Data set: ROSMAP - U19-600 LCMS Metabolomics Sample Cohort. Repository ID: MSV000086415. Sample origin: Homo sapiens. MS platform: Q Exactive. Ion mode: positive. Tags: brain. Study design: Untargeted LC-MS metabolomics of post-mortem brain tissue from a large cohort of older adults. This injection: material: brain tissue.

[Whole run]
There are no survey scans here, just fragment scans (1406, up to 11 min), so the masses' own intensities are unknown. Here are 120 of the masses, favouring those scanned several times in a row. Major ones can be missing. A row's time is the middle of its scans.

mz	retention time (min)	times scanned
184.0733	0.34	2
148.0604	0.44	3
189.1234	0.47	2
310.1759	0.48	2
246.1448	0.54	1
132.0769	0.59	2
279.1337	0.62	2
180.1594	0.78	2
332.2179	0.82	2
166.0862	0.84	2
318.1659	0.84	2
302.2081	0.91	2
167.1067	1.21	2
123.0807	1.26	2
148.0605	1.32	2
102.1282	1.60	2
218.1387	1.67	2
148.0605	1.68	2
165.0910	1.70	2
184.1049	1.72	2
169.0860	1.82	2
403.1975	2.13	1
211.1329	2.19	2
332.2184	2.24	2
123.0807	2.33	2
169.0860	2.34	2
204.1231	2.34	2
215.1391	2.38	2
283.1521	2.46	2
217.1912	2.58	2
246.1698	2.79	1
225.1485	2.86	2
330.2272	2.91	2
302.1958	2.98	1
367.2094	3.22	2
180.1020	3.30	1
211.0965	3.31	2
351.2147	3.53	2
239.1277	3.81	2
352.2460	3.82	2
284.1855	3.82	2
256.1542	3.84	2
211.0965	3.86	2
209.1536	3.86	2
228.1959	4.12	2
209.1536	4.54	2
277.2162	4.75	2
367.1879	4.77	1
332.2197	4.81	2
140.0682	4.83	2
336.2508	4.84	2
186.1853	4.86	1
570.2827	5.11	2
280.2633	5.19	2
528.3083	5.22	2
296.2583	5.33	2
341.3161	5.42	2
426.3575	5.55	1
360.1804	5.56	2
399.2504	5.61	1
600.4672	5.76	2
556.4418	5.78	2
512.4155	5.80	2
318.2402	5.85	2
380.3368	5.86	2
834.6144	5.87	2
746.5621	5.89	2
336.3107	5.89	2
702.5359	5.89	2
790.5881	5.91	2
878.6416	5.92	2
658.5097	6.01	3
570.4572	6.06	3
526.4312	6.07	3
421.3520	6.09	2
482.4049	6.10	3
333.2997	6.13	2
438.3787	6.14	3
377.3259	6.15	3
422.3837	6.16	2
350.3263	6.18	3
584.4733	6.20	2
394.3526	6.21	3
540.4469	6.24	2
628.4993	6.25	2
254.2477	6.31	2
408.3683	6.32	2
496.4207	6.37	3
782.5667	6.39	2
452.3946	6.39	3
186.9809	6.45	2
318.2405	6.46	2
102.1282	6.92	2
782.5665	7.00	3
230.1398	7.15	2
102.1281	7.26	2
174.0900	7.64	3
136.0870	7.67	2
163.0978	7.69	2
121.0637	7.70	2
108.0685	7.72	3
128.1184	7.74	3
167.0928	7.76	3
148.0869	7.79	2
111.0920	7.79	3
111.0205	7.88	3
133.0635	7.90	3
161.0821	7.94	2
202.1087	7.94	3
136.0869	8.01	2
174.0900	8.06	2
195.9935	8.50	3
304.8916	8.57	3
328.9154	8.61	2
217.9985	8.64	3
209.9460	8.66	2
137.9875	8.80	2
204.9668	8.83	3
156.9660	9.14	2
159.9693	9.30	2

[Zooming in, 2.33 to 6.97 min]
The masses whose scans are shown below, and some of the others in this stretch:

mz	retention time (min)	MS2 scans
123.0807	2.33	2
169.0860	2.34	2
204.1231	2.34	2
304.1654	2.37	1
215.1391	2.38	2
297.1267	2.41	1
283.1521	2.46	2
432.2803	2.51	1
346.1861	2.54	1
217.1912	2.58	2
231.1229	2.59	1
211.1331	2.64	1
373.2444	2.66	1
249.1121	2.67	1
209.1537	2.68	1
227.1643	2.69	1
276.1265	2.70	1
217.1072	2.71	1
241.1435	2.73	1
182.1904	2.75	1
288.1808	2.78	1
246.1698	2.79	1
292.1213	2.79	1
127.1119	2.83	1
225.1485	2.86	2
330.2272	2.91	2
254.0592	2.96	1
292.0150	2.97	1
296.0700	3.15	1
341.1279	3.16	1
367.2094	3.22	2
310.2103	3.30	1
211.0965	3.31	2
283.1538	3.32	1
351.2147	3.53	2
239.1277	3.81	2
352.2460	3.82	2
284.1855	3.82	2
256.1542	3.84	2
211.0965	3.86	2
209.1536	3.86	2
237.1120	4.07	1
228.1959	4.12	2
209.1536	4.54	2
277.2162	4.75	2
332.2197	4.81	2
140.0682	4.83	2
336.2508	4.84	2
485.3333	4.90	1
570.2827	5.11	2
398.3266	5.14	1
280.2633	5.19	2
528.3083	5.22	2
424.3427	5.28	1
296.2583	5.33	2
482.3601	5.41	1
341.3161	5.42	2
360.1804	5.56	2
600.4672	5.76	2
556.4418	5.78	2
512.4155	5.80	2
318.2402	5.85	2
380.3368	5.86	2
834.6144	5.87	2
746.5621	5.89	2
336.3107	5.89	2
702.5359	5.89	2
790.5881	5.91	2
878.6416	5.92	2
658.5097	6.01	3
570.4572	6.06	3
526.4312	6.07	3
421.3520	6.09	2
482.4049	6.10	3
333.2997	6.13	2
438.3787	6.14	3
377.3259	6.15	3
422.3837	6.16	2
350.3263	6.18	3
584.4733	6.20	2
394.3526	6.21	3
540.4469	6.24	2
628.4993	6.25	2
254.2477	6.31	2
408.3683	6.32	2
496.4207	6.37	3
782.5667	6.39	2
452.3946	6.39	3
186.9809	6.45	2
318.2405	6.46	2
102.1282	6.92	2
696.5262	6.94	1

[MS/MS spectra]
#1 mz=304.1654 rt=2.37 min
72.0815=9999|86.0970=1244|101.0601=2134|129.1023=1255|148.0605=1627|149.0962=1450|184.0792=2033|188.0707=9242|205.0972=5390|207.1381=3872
Val-trp, CC(C)C(N)C(=O)NC(Cc1c[nH]c2ccccc12)C(=O)O or a close isomer (C16H21N3O3, [M+H]+). Class: Carboxylic acids and derivatives.
Assigned peaks:
- m/z 72.0815 C4H10N+
- m/z 86.0970 C5H12N+
- m/z 101.0601 C5H9O2+
- m/z 129.1023 C6H13N2O+
- m/z 149.0962 C10H13O+
- m/z 188.0707 C11H10NO2+
- m/z 205.0972 C11H13N2O2+ (C5H9NO lost)
- m/z 207.1381 C13H19O2+ (C3H3N3O lost)

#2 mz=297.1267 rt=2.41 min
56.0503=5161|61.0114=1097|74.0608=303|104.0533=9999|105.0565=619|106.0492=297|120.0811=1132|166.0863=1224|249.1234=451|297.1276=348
Level 2: H-Met-Phe-OH | C14H20N2O3S | [M+H]+ | C(=O)(O)C(Cc1ccccc1)NC(=O)C(N)CCSC. Belongs to Organic acids and derivatives > Carboxylic acids and derivatives.
Assigned peaks:
- m/z 56.0503 C3H6N+
- m/z 61.0114 C2H5S+
- m/z 74.0608 C3H8NO+
- m/z 104.0533 C4H10NS+ from *C(N)CCSC
- m/z 120.0811 C8H10N+ phenylalanine immonium
- m/z 166.0863 C9H12NO2+ from *NC(Cc1ccccc1)C(=O)O
- m/z 249.1234 C13H17N2O3+ (CH4S lost)
- m/z 297.1276 C14H21N2O3S+ precursor

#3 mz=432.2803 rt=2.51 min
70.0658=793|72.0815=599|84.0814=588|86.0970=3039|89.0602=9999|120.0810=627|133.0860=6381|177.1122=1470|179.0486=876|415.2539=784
Composition C18H42NO10+; not identified further. Class: Organooxygen compounds.
Assigned peaks:
- m/z 89.0602 C4H9O2+
- m/z 133.0860 C6H13O3+
- m/z 177.1122 C8H17O4+
- m/z 415.2539 C18H39O10+ (NH3 lost)

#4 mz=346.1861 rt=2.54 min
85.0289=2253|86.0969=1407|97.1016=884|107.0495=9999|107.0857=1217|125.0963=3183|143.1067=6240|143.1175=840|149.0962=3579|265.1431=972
Ion C16H28NO7+, likely [M+NH4]+ of C16H24O7; structure open.
Assigned peaks:
- m/z 85.0289 C4H5O2+
- m/z 97.1016 C7H13+
- m/z 107.0495 C7H7O+
- m/z 107.0857 C8H11+
- m/z 125.0963 C8H13O+
- m/z 143.1067 C8H15O2+
- m/z 149.0962 C10H13O+
- m/z 265.1431 C15H21O4+
Structure candidates for C16H24O7 [M+NH4]+, most likely first:
- Rhododendrin, CC(CCc1ccc(O)cc1)OC1OC(CO)C(O)C(O)C1O (0.47)
- CC(O)CCc1ccc(OC2OC(CO)C(O)C(O)C2O)cc1 (0.20)
- none of these (0.33)

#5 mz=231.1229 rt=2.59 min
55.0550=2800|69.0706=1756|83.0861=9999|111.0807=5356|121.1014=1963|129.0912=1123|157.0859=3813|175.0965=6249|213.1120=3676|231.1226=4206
Ion C11H19O5+, likely [M+H]+ of C11H18O5; structure open.
Assigned peaks:
- m/z 55.0550 C4H7+
- m/z 69.0706 C5H9+
- m/z 83.0861 C6H11+
- m/z 111.0807 C7H11O+
- m/z 121.1014 C9H13+
- m/z 129.0912 C7H13O2+
- m/z 157.0859 C8H13O3+ (C3H6O2 lost)
- m/z 175.0965 C8H15O4+ (C3H4O lost)
- m/z 213.1120 C11H17O4+ (H2O lost)
- m/z 231.1226 C11H19O5+ precursor
Structure candidates for C11H18O5 [M+H]+, most likely first:
- 8-(oxiran-2-ylmethoxy)-8-oxooctanoic acid, O=C(O)CCCCCCC(=O)OCC1CO1 (0.28)
- none of these (0.72)

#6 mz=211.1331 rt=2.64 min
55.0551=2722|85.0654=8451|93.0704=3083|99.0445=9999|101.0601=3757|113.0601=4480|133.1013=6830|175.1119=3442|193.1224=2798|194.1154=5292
Composition C12H19O3+; not identified further.
Assigned peaks:
- m/z 55.0551 C4H7+
- m/z 85.0654 C5H9O+
- m/z 93.0704 C7H9+
- m/z 99.0445 C5H7O2+
- m/z 101.0601 C5H9O2+
- m/z 113.0601 C6H9O2+ (C6H10O lost)
- m/z 133.1013 C10H13+ (C2H6O3 lost)
- m/z 175.1119 C12H15O+ (2 H2O lost)
- m/z 193.1224 C12H17O2+ (H2O lost)

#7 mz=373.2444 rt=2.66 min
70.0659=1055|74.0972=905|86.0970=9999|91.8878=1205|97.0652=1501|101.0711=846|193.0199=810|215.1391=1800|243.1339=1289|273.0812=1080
[M+H]+ of C17H32N4O5; a weak lead is Gln-Leu-Ile, CCC(C)C(NC(=O)C(CC(C)C)NC(=O)C(N)CCC(N)=O)C(=O)O or something close to it. This scan alone may not settle the call.
Assigned peaks:
- m/z 70.0659 C4H8N+
- m/z 74.0972 C4H12N+
- m/z 86.0970 C5H12N+
- m/z 97.0652 C6H9O+
- m/z 101.0711 C4H9N2O+
- m/z 215.1391 C10H19N2O3+
- m/z 243.1339 C11H19N2O4+

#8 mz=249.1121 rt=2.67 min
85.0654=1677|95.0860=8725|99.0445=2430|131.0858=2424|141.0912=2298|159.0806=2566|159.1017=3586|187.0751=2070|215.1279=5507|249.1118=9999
Composition C14H17O4+; not identified further.
Assigned peaks:
- m/z 85.0654 C5H9O+
- m/z 95.0860 C7H11+
- m/z 99.0445 C5H7O2+
- m/z 131.0858 C10H11+
- m/z 141.0912 C8H13O2+
- m/z 159.0806 C11H11O+ (C3H6O3 lost)
- m/z 187.0751 C12H11O2+ (C2H6O2 lost)
- m/z 249.1118 C14H17O4+ precursor

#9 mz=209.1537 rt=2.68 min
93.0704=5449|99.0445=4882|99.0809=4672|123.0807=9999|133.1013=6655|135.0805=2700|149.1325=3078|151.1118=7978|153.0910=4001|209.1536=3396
Composition C13H21O2+; not identified further.
Assigned peaks:
- m/z 93.0704 C7H9+
- m/z 99.0445 C5H7O2+
- m/z 99.0809 C6H11O+
- m/z 123.0807 C8H11O+ (C5H10O lost)
- m/z 133.1013 C10H13+ (C3H8O2 lost)
- m/z 135.0805 C9H11O+ (C4H10O lost)
- m/z 149.1325 C11H17+ (C2H4O2 lost)
- m/z 151.1118 C10H15O+ (C3H6O lost)
- m/z 153.0910 C9H13O2+ (C4H8 lost)
- m/z 209.1536 C13H21O2+ precursor

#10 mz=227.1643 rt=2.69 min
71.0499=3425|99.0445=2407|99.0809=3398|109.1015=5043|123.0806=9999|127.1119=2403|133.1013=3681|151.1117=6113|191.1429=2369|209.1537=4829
Ion C13H23O3+, likely [M+H]+ of C13H22O3; structure open.
Assigned peaks:
- m/z 71.0499 C4H7O+
- m/z 99.0445 C5H7O2+
- m/z 99.0809 C6H11O+
- m/z 109.1015 C8H13+
- m/z 123.0806 C8H11O+
- m/z 127.1119 C8H15O+
- m/z 133.1013 C10H13+
- m/z 151.1117 C10H15O+ (C3H8O2 lost)
- m/z 191.1429 C13H19O+ (2 H2O lost)
- m/z 209.1537 C13H21O2+ (H2O lost)
Structure candidates for C13H22O3 [M+H]+, most likely first:
- 6,6-dimethyl-2,5,10-undecanetrione, CC(=O)CCCC(C)(C)C(=O)CCC(C)=O (0.19)
- none of these (0.81)

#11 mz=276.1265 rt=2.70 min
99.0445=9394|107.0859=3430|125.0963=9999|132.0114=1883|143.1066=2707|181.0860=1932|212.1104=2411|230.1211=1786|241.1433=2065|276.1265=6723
Ion C12H22NO4S+, likely [M+H]+ of C12H21NO4S; structure open. Class: Carboxylic acids and derivatives.
Assigned peaks:
- m/z 99.0445 C5H7O2+
- m/z 107.0859 C8H11+
- m/z 125.0963 C8H13O+
- m/z 132.0114 C4H6NO2S+
- m/z 143.1066 C8H15O2+
- m/z 181.0860 C10H13O3+
- m/z 212.1104 C11H18NOS+ (CH2O2 + H2O lost)
- m/z 230.1211 C11H20NO2S+ (CH2O2 lost)
- m/z 276.1265 C12H22NO4S+ precursor

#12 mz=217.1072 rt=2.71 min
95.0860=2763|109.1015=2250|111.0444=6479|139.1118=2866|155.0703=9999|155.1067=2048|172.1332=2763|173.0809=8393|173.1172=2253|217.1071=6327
Best ion formula, uncertain: C10H17O5+.
Assigned peaks:
- m/z 95.0860 C7H11+
- m/z 109.1015 C8H13+
- m/z 111.0444 C6H7O2+
- m/z 139.1118 C9H15O+ (CH2O4 lost)
- m/z 155.0703 C8H11O3+ (C2H6O2 lost)
- m/z 155.1067 C9H15O2+ (CH2O3 lost)
- m/z 173.0809 C8H13O4+ (C2H4O lost)
- m/z 173.1172 C9H17O3+ (CO2 lost)
- m/z 217.1071 C10H17O5+ precursor

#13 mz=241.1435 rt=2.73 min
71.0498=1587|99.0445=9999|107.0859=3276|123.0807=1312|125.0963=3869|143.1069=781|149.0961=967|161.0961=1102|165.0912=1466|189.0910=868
Composition C13H21O4+; not identified further.
Assigned peaks:
- m/z 71.0498 C4H7O+
- m/z 99.0445 C5H7O2+
- m/z 107.0859 C8H11+
- m/z 123.0807 C8H11O+
- m/z 125.0963 C8H13O+
- m/z 143.1069 C8H15O2+ (C5H6O2 lost)
- m/z 149.0961 C10H13O+ (C3H8O3 lost)
- m/z 161.0961 C11H13O+
- m/z 165.0912 C10H13O2+ (C3H8O2 lost)
- m/z 189.0910 C12H13O2+

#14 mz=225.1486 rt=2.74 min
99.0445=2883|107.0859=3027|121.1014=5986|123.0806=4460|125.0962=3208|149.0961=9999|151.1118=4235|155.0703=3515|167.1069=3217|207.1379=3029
Composition C13H21O3+; not identified further.
Assigned peaks:
- m/z 99.0445 C5H7O2+
- m/z 107.0859 C8H11+
- m/z 121.1014 C9H13+
- m/z 123.0806 C8H11O+
- m/z 125.0962 C8H13O+
- m/z 149.0961 C10H13O+ (C3H8O2 lost)
- m/z 151.1118 C10H15O+ (C3H6O2 lost)
- m/z 155.0703 C8H11O3+ (C5H10 lost)
- m/z 167.1069 C10H15O2+ (C3H6O lost)
- m/z 207.1379 C13H19O2+ (H2O lost)

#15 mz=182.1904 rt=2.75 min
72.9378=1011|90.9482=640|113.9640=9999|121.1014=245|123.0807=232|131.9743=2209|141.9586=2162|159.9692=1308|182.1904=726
Composition C12H24N+; not identified further. Much of the strong signal is not assigned to this ion.

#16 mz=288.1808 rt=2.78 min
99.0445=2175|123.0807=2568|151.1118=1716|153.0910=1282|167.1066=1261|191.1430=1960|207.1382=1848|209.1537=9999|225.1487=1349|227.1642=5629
Composition C14H26NO5+; not identified further.
Assigned peaks:
- m/z 99.0445 C5H7O2+
- m/z 123.0807 C8H11O+
- m/z 151.1118 C10H15O+
- m/z 153.0910 C9H13O2+
- m/z 167.1066 C10H15O2+
- m/z 191.1430 C13H19O+
- m/z 207.1382 C13H19O2+
- m/z 209.1537 C13H21O2+ (CH5NO3 lost)
- m/z 225.1487 C13H21O3+ (CH5NO2 lost)
- m/z 227.1642 C13H23O3+ (CH3NO2 lost)

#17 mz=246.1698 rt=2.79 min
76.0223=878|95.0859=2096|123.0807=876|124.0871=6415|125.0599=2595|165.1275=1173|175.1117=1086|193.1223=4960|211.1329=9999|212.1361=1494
Ion C12H24NO4+, likely [M+NH4]+ of C12H20O4; structure open.
Assigned peaks:
- m/z 95.0859 C7H11+
- m/z 123.0807 C8H11O+
- m/z 125.0599 C7H9O2+
- m/z 165.1275 C11H17O+
- m/z 175.1117 C12H15O+
- m/z 193.1223 C12H17O2+ (2 H2O + NH3 lost)
- m/z 211.1329 C12H19O3+ (H2O + NH3 lost)

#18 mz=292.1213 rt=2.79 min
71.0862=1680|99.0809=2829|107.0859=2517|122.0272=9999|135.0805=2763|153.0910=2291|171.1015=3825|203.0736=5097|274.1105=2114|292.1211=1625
Ion C12H22NO5S+, likely [M+H]+ of C12H21NO5S; structure open. Class: Carboxylic acids and derivatives.
Assigned peaks:
- m/z 71.0862 C5H11+
- m/z 99.0809 C6H11O+
- m/z 107.0859 C8H11+
- m/z 122.0272 C3H8NO2S+
- m/z 135.0805 C9H11O+
- m/z 153.0910 C9H13O2+
- m/z 171.1015 C9H15O3+
- m/z 203.0736 C9H15O3S+ (C3H7NO2 lost)
- m/z 274.1105 C12H20NO4S+ (H2O lost)
- m/z 292.1211 C12H22NO5S+ precursor

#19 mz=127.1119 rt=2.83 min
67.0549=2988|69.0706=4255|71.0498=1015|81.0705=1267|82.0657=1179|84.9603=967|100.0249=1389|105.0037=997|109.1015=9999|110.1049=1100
Composition C8H15O+; not identified further.
Assigned peaks:
- m/z 67.0549 C5H7+ (C3H8O lost)
- m/z 69.0706 C5H9+ (C3H6O lost)
- m/z 71.0498 C4H7O+ (C4H8 lost)
- m/z 81.0705 C6H9+ (C2H6O lost)
- m/z 109.1015 C8H13+ (H2O lost)
Structure candidates for C8H14O [M+H]+, most likely first:
- sulcatone, CC(=O)CCC=C(C)C (0.32)
- 5-Octen-2-one, CCC=CCCC(C)=O (0.05)
- 5-Methyl-5-hepten-2-one, CC=C(C)CCC(C)=O (0.05)
- none of these (0.58)

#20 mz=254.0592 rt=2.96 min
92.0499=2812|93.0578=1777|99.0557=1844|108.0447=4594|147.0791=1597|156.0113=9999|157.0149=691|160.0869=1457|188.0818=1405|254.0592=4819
Composition C10H12N3O3S+; not identified further. Class: Benzene and substituted derivatives.
Assigned peaks:
- m/z 92.0499 C6H6N+
- m/z 93.0578 C6H7N+•
- m/z 99.0557 C4H7N2O+
- m/z 108.0447 C6H6NO+
- m/z 147.0791 C8H9N3+•
- m/z 156.0113 C6H6NO2S+ (C4H6N2O lost)
- m/z 160.0869 C9H10N3+ (CH2O3S lost)
- m/z 188.0818 C10H10N3O+ (H2O2S lost)
- m/z 254.0592 C10H12N3O3S+ precursor

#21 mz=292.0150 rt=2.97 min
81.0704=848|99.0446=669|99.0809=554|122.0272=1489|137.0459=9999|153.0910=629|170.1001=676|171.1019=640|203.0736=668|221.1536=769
Composition C10H11KN3O3S+; not identified further. This ion alone may not settle the call.

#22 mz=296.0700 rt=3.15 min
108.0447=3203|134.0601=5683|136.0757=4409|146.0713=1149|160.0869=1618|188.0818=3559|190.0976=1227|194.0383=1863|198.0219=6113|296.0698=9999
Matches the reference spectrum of Acetyl-sulfamethoxazole. Formula C12H13N3O4S, ion [M+H]+, structure c1cc(S(=O)(=O)Nc2cc(C)on2)ccc1NC(C)=O. No standard was run, so an isomer is possible. Class: Benzenoids / Benzene and substituted derivatives.
Assigned peaks:
- m/z 108.0447 C6H6NO+
- m/z 134.0601 C8H8NO+ from *c1ccc(NC(C)=O)cc1
- m/z 136.0757 C8H10NO+ from *c1ccc(NC(C)=O)cc1
- m/z 146.0713 C8H8N3+
- m/z 160.0869 C9H10N3+
- m/z 188.0818 C10H10N3O+
- m/z 190.0976 C10H12N3O+
- m/z 194.0383 C8H8N3OS+
- m/z 198.0219 C8H8NO3S+ from *S(=O)(=O)c1ccc(NC(C)=O)cc1
- m/z 296.0698 C12H14N3O4S+ precursor

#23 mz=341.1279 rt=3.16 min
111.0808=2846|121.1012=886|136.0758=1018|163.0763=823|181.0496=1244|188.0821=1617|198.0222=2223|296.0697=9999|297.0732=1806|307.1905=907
Precursor loses C2H7N to 296.0697. Low-mass fragments fit 136.0758 C8H10NO+, 121.1012 C9H13+, 111.0808 C7H11O+. Tentative formulas, best first: C14H21N4O4S+ 0.24. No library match.

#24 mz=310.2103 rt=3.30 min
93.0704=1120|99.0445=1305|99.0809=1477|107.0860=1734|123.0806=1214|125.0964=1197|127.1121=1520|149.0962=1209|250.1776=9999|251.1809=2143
Low-mass fragments fit 127.1121 C8H15O+, 125.0964 C8H13O+, 107.0860 C8H11+, 99.0809 C6H11O+, 99.0445 C5H7O2+, 93.0704 C7H9+. Formula: undetermined. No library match.

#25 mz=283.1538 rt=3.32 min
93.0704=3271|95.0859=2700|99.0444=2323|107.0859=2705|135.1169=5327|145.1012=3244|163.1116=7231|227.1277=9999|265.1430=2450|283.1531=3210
Ion C15H23O5+, likely [M+H]+ of C15H22O5; structure open.
Assigned peaks:
- m/z 93.0704 C7H9+
- m/z 95.0859 C7H11+
- m/z 99.0444 C5H7O2+
- m/z 107.0859 C8H11+
- m/z 135.1169 C10H15+
- m/z 145.1012 C11H13+
- m/z 163.1116 C11H15O+
- m/z 227.1277 C12H19O4+ (C3H4O lost)
- m/z 265.1430 C15H21O4+ (H2O lost)
- m/z 283.1531 C15H23O5+ precursor

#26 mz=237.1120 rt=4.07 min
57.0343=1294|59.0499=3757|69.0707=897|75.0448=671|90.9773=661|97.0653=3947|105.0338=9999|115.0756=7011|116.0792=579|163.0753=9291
Ion C13H17O4+, likely [M+H]+ of C13H16O4; structure open. Class: Benzene and substituted derivatives.
Assigned peaks:
- m/z 57.0343 C3H5O+
- m/z 59.0499 C3H7O+
- m/z 69.0707 C5H9+
- m/z 75.0448 C3H7O2+
- m/z 97.0653 C6H9O+
- m/z 105.0338 C7H5O+
- m/z 115.0756 C6H11O2+
- m/z 163.0753 C10H11O2+ (C3H6O2 lost)

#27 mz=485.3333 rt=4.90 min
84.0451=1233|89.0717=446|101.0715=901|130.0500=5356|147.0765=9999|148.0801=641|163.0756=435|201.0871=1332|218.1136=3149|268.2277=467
Ion C24H45N4O6+, likely [M+H]+ of C24H44N4O6; structure open. Class: Carboxylic acids and derivatives.
Assigned peaks:
- m/z 84.0451 C4H6NO+
- m/z 89.0717 C3H9N2O+
- m/z 101.0715 C4H9N2O+
- m/z 130.0500 C5H8NO3+
- m/z 147.0765 C5H11N2O3+
- m/z 163.0756 C10H11O2+
- m/z 201.0871 C8H13N2O4+
- m/z 218.1136 C8H16N3O4+
- m/z 268.2277 C16H30NO2+
Structure candidates for C24H44N4O6 [M+H]+, most likely first:
- CCCCCCCCCCCCCC(=O)NCC(=O)NC(C)C(=O)NC(CCC(N)=O)C(=O)O (0.49)
- none of these (0.51)

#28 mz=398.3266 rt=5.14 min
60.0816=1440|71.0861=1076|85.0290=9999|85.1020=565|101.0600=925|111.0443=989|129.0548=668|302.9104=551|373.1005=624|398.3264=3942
Composition C23H44NO4+; not identified further. Class: Fatty Acyls.
Assigned peaks:
- m/z 60.0816 C3H10N+
- m/z 71.0861 C5H11+
- m/z 85.0290 C4H5O2+
- m/z 85.1020 C6H13+
- m/z 101.0600 C5H9O2+
- m/z 111.0443 C6H7O2+
- m/z 129.0548 C6H9O3+
- m/z 398.3264 C23H44NO4+ precursor

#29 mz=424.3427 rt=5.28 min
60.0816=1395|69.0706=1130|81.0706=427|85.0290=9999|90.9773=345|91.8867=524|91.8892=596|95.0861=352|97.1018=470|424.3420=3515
Composition C25H46NO4+; not identified further. Class: Fatty Acyls.
Assigned peaks:
- m/z 60.0816 C3H10N+
- m/z 69.0706 C5H9+
- m/z 81.0706 C6H9+
- m/z 85.0290 C4H5O2+
- m/z 97.1018 C7H13+
- m/z 424.3420 C25H46NO4+ precursor

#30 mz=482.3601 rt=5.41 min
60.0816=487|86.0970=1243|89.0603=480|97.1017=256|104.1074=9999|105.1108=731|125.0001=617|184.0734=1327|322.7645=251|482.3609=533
[M+H]+ of LPC O-16:0, C24H52NO6P; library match, given at the level the spectrum supports. The spectrum gives chain length, not branching or attachment site. Belongs to ether lysophosphatidylcholine.
Assigned peaks:
- m/z 60.0816 C3H10N+
- m/z 86.0970 C5H12N+
- m/z 104.1074 C5H14NO+
- m/z 125.0001 C2H6O4P+
- m/z 184.0734 C5H15NO4P+
- m/z 482.3609 C24H53NO6P+ precursor

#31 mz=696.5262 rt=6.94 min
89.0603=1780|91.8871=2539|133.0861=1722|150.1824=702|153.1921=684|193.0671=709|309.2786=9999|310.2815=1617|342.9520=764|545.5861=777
[M+NH4]+ of C36H70O11; a weak lead is CCCCCCCCC=CCCCCCCCC(=O)OCCOCCOCCOCCOCCOCCOCCOCCOCCO or something close to it. This scan alone may not settle the call.
Assigned peaks:
- m/z 89.0603 C4H9O2+
- m/z 133.0861 C6H13O3+
- m/z 309.2786 C20H37O2+

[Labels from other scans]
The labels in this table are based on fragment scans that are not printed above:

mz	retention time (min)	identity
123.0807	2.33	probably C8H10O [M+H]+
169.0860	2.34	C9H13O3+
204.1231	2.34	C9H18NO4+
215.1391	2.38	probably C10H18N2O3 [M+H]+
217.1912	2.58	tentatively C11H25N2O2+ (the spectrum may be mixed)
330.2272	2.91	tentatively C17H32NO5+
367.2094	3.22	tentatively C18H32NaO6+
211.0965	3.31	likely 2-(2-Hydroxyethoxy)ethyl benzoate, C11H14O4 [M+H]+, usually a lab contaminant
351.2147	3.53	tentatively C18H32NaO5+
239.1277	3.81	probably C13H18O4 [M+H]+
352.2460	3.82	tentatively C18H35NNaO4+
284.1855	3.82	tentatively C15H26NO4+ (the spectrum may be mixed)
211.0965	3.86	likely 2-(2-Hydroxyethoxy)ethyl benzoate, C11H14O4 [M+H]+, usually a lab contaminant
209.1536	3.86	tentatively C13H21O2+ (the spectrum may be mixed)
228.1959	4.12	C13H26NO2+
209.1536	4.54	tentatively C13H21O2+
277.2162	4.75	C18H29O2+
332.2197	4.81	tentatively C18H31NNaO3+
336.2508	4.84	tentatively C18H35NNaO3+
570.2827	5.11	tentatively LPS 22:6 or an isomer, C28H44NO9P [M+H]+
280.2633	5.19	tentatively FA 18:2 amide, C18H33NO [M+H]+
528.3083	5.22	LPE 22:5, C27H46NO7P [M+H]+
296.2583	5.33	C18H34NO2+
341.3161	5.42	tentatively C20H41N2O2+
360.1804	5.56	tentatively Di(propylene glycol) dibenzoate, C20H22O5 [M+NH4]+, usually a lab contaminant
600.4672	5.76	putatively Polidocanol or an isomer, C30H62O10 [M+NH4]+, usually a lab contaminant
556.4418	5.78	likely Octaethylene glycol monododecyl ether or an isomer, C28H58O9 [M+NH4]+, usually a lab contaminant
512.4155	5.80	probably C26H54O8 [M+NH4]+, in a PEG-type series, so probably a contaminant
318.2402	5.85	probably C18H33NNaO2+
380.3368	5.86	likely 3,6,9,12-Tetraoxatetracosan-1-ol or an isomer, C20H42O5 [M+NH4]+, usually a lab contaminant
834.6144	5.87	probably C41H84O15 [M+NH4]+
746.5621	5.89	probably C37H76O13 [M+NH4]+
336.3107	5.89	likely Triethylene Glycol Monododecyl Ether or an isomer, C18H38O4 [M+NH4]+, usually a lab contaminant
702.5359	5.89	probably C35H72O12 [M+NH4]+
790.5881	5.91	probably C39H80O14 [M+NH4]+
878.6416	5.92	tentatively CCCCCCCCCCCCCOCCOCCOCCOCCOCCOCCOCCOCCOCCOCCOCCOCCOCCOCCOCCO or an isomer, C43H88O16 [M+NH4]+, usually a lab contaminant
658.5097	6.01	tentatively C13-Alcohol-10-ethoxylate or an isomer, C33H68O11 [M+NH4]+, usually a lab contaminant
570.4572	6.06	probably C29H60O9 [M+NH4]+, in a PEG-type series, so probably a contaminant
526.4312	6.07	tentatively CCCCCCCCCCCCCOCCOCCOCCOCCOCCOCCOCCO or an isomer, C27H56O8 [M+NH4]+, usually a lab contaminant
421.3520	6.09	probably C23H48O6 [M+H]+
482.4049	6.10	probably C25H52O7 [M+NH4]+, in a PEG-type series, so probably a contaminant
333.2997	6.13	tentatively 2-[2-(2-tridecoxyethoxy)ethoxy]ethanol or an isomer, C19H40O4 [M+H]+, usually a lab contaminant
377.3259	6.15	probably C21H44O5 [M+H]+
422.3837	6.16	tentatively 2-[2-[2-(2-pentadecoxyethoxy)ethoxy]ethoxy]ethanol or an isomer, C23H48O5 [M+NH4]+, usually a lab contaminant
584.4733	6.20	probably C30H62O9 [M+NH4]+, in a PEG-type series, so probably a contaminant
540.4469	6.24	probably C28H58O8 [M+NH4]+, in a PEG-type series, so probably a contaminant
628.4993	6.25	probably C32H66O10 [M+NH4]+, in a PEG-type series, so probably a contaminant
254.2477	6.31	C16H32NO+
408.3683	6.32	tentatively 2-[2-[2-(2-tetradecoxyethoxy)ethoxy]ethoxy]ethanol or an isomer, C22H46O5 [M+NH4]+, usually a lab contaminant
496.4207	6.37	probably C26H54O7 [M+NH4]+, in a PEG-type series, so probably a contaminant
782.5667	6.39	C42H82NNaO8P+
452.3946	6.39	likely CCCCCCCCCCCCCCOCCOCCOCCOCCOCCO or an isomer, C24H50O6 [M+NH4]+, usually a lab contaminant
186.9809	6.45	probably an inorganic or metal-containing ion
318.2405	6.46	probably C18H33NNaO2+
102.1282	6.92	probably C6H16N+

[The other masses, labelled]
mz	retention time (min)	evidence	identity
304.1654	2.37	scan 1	Val-trp or an isomer, C16H21N3O3 [M+H]+
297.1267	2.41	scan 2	putatively H-Met-Phe-OH, C14H20N2O3S [M+H]+
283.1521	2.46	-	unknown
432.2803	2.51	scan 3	C18H42NO10+
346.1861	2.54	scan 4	probably C16H24O7 [M+NH4]+
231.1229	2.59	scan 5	probably C11H18O5 [M+H]+
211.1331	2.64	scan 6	C12H19O3+
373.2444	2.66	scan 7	tentatively Gln-Leu-Ile or an isomer, C17H32N4O5 [M+H]+
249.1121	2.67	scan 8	C14H17O4+
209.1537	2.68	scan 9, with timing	probably [M+H-H2O]+ of the molecule that gives 227.1643 (C13H22O3)
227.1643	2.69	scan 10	probably C13H22O3 [M+H]+
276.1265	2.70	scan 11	probably C12H21NO4S [M+H]+
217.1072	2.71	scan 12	tentatively C10H17O5+
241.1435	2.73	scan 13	C13H21O4+
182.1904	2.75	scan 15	probably C12H24N+ (the spectrum may be mixed)
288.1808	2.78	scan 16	C14H26NO5+
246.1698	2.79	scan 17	probably C12H20O4 [M+NH4]+
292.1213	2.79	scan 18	probably C12H21NO5S [M+H]+
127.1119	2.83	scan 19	C8H15O+
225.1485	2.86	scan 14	C13H21O3+
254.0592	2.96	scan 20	C10H12N3O3S+
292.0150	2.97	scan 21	probably C10H11KN3O3S+
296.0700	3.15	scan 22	putatively Acetyl-sulfamethoxazole, C12H13N3O4S [M+H]+
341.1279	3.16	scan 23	unknown
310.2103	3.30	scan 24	unknown
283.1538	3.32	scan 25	probably C15H22O5 [M+H]+
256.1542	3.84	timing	probably [M+NH4]+ of the molecule that gives 239.1277 (C13H18O4)
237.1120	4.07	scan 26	probably C13H16O4 [M+H]+
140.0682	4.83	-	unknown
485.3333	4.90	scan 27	probably C24H44N4O6 [M+H]+
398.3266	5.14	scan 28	C23H44NO4+
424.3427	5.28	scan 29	C25H46NO4+
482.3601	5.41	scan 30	putatively LPC O-16:0, C24H52NO6P [M+H]+
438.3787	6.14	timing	probably [M+NH4]+ of the molecule that gives 421.3520 (C23H48O6)
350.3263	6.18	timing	probably [M+NH4]+ of the molecule that gives 333.2997 (tentatively 2-[2-(2-tridecoxyethoxy)ethoxy]ethanol or an isomer), usually a lab contaminant
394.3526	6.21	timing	probably [M+NH4]+ of the molecule that gives 377.3259 (C21H44O5)
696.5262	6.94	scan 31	tentatively CCCCCCCCC=CCCCCCCCC(=O)OCCOCCOCCOCCOCCOCCOCCOCCOCCO or an isomer, C36H70O11 [M+NH4]+, usually a lab contaminant

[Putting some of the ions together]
- At 2.69 min, 2 masses probably come from one molecule, C13H22O3: 227.1643 [M+H]+ and 209.1537 [M+H-H2O]+.
- At 3.81 min, 2 masses probably come from one molecule, C13H18O4: 239.1277 [M+H]+ and 256.1542 [M+NH4]+.
- At 6.09 min, 2 masses probably come from one molecule, C23H48O6: 421.3520 [M+H]+ and 438.3787 [M+NH4]+.
- At 6.13 min, 2 masses probably come from one molecule, tentatively 2-[2-(2-tridecoxyethoxy)ethoxy]ethanol or an isomer (C19H40O4), usually a lab contaminant: 333.2997 [M+H]+ and 350.3263 [M+NH4]+.
- At 6.15 min, 2 masses probably come from one molecule, C21H44O5: 377.3259 [M+H]+ and 394.3526 [M+NH4]+.